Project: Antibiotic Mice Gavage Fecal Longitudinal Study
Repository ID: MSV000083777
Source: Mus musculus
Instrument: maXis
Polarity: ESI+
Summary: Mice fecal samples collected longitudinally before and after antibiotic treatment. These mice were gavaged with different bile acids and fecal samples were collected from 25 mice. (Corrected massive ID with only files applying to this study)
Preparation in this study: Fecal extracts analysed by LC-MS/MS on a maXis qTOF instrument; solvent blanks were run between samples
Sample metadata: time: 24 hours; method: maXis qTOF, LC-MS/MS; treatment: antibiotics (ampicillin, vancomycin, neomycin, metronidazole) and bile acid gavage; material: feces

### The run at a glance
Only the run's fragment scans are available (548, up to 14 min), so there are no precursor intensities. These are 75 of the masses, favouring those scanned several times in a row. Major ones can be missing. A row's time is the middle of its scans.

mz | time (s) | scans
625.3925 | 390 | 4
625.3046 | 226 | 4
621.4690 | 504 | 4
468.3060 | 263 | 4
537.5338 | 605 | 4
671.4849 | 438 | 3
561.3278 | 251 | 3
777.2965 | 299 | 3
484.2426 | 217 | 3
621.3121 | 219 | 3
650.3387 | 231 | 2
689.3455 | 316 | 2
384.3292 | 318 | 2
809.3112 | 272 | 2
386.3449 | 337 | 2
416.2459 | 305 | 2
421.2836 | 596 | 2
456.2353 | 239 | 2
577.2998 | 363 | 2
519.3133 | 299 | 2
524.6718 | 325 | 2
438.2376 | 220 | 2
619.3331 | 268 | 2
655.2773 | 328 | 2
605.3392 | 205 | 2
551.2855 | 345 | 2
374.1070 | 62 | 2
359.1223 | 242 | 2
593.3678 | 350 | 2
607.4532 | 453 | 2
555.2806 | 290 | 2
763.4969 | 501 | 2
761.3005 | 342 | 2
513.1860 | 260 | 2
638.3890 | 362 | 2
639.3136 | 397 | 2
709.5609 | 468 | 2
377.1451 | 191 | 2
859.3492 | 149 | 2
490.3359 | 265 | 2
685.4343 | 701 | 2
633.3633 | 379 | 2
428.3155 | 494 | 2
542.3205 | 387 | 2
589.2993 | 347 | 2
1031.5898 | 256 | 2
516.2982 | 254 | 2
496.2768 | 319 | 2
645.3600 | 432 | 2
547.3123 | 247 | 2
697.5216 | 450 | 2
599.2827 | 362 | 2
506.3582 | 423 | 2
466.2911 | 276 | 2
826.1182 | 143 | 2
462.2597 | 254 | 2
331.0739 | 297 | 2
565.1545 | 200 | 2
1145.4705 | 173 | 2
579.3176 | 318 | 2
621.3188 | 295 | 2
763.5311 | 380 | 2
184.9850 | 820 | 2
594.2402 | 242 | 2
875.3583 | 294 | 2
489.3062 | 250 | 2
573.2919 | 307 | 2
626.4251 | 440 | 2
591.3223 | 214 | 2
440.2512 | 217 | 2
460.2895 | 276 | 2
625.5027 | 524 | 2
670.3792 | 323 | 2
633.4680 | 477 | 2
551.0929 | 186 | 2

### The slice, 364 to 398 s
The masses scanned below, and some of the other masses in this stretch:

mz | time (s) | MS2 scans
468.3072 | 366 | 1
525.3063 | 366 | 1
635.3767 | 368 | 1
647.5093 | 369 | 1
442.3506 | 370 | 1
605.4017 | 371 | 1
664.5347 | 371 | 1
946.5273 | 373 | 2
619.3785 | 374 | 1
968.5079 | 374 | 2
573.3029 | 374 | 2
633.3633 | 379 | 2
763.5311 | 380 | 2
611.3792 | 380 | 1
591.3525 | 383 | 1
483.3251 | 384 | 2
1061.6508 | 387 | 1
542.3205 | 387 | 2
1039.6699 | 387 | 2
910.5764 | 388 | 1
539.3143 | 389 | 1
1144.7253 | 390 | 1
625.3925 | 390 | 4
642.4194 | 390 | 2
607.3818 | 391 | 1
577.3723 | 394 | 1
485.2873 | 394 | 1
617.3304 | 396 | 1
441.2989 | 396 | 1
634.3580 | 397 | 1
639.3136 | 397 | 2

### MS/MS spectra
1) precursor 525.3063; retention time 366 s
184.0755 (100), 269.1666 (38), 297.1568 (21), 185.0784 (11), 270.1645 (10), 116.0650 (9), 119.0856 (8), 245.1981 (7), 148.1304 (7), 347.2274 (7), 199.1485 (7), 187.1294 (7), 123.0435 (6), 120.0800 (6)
Small ions: 120.0800 C8H10N+, 119.0856 C9H11+.

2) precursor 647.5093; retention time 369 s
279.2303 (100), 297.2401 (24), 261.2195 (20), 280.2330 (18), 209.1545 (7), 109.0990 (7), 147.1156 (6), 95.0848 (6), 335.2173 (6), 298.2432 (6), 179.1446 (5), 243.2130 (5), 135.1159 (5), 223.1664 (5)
Tentative composition C36H71O9+.
Annotated peaks: m/z 297.2401 C18H33O3+ | m/z 279.2303 C18H31O2+ | m/z 261.2195 C18H29O+ | m/z 147.1156 C11H15+ | m/z 135.1159 C10H15+ | m/z 95.0848 C7H11+

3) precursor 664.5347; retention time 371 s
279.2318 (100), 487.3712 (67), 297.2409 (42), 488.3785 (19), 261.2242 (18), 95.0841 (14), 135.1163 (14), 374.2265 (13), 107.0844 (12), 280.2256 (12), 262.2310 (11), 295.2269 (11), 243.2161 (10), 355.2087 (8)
Tentative composition C36H74NO9+. Another ion of the same compound would help confirm this.
Annotated peaks: m/z 355.2087 C19H31O6+ | m/z 297.2409 C18H33O3+ | m/z 295.2269 C18H31O3+ | m/z 280.2256 C17H30NO2+ | m/z 279.2318 C18H31O2+ | m/z 135.1163 C10H15+ | m/z 107.0844 C8H11+

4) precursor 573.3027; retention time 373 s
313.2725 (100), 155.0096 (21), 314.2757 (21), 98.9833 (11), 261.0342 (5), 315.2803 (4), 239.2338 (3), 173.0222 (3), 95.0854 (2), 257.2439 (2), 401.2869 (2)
Likely the lipid LPI 16:0 (C25H49O12P, [M+H]+).
Annotated peaks: m/z 313.2725 C19H37O3+ | m/z 155.0096 C3H8O5P+ | m/z 98.9833 H4O4P+

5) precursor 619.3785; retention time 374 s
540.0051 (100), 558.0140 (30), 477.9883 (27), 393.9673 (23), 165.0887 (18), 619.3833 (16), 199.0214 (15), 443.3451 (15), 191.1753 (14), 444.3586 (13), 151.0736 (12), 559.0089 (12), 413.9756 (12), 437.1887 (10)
Tentative composition C33H56NaO9+. Another ion of the same compound would help confirm this. Much of the strong signal is not assigned to this ion.

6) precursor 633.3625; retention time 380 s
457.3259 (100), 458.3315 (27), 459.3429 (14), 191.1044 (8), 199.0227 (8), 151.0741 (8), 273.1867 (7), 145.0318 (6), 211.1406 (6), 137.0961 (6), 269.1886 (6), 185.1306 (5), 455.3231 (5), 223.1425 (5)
Tentative composition C33H54NaO10+. A better scan would help confirm this.
Annotated peaks: m/z 457.3259 C27H46NaO4+ (C6H8O6 lost) | m/z 269.1886 C19H25O+ | m/z 199.0227 C8H7O6+ | m/z 191.1044 C10H16NaO2+ | m/z 151.0741 C9H11O2+ | m/z 137.0961 C9H13O+

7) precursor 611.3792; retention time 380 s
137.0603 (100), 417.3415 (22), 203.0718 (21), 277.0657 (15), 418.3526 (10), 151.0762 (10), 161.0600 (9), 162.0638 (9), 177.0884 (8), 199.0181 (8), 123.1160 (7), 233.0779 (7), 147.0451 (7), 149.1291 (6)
Composition C33H55O10+; not identified further. A better scan would help confirm this.

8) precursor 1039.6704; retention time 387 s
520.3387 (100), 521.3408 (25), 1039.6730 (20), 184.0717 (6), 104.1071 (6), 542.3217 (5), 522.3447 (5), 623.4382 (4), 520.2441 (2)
Tentative composition C52H101N2O14P2+. Much of the strong signal is not assigned to this ion.

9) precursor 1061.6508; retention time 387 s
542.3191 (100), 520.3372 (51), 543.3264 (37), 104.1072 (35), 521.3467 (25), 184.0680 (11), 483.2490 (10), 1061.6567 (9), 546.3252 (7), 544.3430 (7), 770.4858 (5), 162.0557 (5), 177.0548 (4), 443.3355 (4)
Composition C52H100N2NaO14P2+; not identified further. Another ion of the same compound would help confirm this. Much of the strong signal is not assigned to this ion.

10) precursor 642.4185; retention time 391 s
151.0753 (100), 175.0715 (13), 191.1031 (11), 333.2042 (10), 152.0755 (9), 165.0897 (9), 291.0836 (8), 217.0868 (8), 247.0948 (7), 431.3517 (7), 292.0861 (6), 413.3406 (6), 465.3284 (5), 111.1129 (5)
Ion C34H60NO10+, likely [M+NH4]+ of C34H56O10; structure open. Likely class: Prenol lipids.
Annotated peaks: m/z 431.3517 C28H47O3+ | m/z 413.3406 C28H45O2+ | m/z 333.2042 C20H29O4+ | m/z 291.0836 C15H15O6+ | m/z 247.0948 C14H15O4+ | m/z 165.0897 C10H13O2+ | m/z 151.0753 C9H11O2+

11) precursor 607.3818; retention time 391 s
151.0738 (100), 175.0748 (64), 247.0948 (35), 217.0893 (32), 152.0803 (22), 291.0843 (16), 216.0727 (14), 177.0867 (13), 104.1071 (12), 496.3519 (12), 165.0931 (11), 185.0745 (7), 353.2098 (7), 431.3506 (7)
Elutes with scan 10, and the two masses fit one molecule, C34H56O10, as [M+NH4]+ there and [M+H-H2O]+ here. So this ion is probably C34H55O9+.
Annotated peaks: m/z 496.3519 C32H48O4+• | m/z 431.3506 C28H47O3+ (C6H8O6 lost) | m/z 291.0843 C15H15O6+ | m/z 247.0948 C14H15O4+ | m/z 175.0748 C11H11O2+ | m/z 151.0738 C9H11O2+

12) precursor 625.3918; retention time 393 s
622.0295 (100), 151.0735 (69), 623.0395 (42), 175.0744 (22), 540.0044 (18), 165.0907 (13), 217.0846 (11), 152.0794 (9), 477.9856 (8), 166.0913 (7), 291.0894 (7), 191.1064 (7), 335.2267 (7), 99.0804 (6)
Tentative composition C34H57O10+. This spectrum alone may not be enough to confirm it. Much of the strong signal is not assigned to this ion.

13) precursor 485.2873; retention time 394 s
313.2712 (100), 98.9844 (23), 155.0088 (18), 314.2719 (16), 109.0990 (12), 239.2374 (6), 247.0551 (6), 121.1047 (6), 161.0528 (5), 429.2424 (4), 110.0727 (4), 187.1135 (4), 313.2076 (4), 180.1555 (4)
A weak lead: LPG 16:0, C22H45O9P, [M+H]+. A better scan would help confirm this.
Annotated peaks: m/z 313.2712 C19H37O3+ (C3H9O6P lost) | m/z 239.2374 C16H31O+ | m/z 155.0088 C3H8O5P+ | m/z 98.9844 H4O4P+

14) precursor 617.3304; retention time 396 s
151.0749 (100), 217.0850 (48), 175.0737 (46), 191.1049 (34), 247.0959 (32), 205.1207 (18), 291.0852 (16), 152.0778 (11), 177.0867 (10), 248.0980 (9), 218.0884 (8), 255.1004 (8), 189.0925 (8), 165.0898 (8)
Tentative composition C34H49O10+.
Annotated peaks: m/z 291.0852 C15H15O6+ | m/z 255.1004 C16H15O3+ | m/z 247.0959 C14H15O4+ | m/z 217.0850 C13H13O3+ | m/z 205.1207 C13H17O2+ | m/z 191.1049 C12H15O2+ | m/z 175.0737 C11H11O2+ | m/z 165.0898 C10H13O2+ | m/z 151.0749 C9H11O2+

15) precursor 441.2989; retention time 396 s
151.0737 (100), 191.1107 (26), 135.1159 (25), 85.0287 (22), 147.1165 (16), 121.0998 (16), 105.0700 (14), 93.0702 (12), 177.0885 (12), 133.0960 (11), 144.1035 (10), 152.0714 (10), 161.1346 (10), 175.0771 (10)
Tentative composition C28H41O4+. Much of the strong signal is not assigned to this ion.

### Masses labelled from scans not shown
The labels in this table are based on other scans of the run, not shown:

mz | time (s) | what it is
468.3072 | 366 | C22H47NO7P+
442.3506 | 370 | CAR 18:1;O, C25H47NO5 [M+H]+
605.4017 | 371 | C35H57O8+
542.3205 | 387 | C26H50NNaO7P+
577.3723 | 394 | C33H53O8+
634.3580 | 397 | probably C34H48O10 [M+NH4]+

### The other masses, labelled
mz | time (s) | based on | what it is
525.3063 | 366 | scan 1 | unknown
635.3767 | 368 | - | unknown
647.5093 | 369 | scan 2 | tentatively C36H71O9+
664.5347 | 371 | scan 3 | tentatively C36H74NO9+
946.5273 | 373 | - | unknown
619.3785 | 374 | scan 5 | tentatively C33H56NaO9+ (the spectrum may be mixed)
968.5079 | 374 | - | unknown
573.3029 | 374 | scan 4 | likely LPI 16:0, C25H49O12P [M+H]+
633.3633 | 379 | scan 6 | tentatively C33H54NaO10+
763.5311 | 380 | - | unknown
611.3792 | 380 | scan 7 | probably C33H55O10+
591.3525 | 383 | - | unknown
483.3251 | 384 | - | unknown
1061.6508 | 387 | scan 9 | probably C52H100N2NaO14P2+ (the spectrum may be mixed)
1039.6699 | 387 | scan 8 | tentatively C52H101N2O14P2+ (the spectrum may be mixed)
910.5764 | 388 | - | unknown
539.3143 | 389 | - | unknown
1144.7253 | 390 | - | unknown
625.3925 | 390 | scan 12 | tentatively C34H57O10+ (the spectrum may be mixed)
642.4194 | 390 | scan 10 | probably C34H56O10 [M+NH4]+
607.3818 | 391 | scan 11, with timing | probably [M+H-H2O]+ of the molecule that gives 642.4194 (C34H56O10)
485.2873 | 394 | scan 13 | tentatively LPG 16:0, C22H45O9P [M+H]+
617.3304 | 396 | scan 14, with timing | probably [M+H]+ of the molecule that gives 634.3580 (C34H48O10)
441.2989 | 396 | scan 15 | tentatively C28H41O4+ (the spectrum may be mixed)
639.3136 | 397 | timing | probably [M+Na]+ of the molecule that gives 634.3580 (C34H48O10)

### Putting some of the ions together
- At 390 s, 2 masses probably come from one molecule, C34H56O10: 642.4194 [M+NH4]+ and 607.3818 [M+H-H2O]+.
- At 397 s, 3 masses probably come from one molecule, C34H48O10: 634.3580 [M+NH4]+, 617.3304 [M+H]+ and 639.3136 [M+Na]+.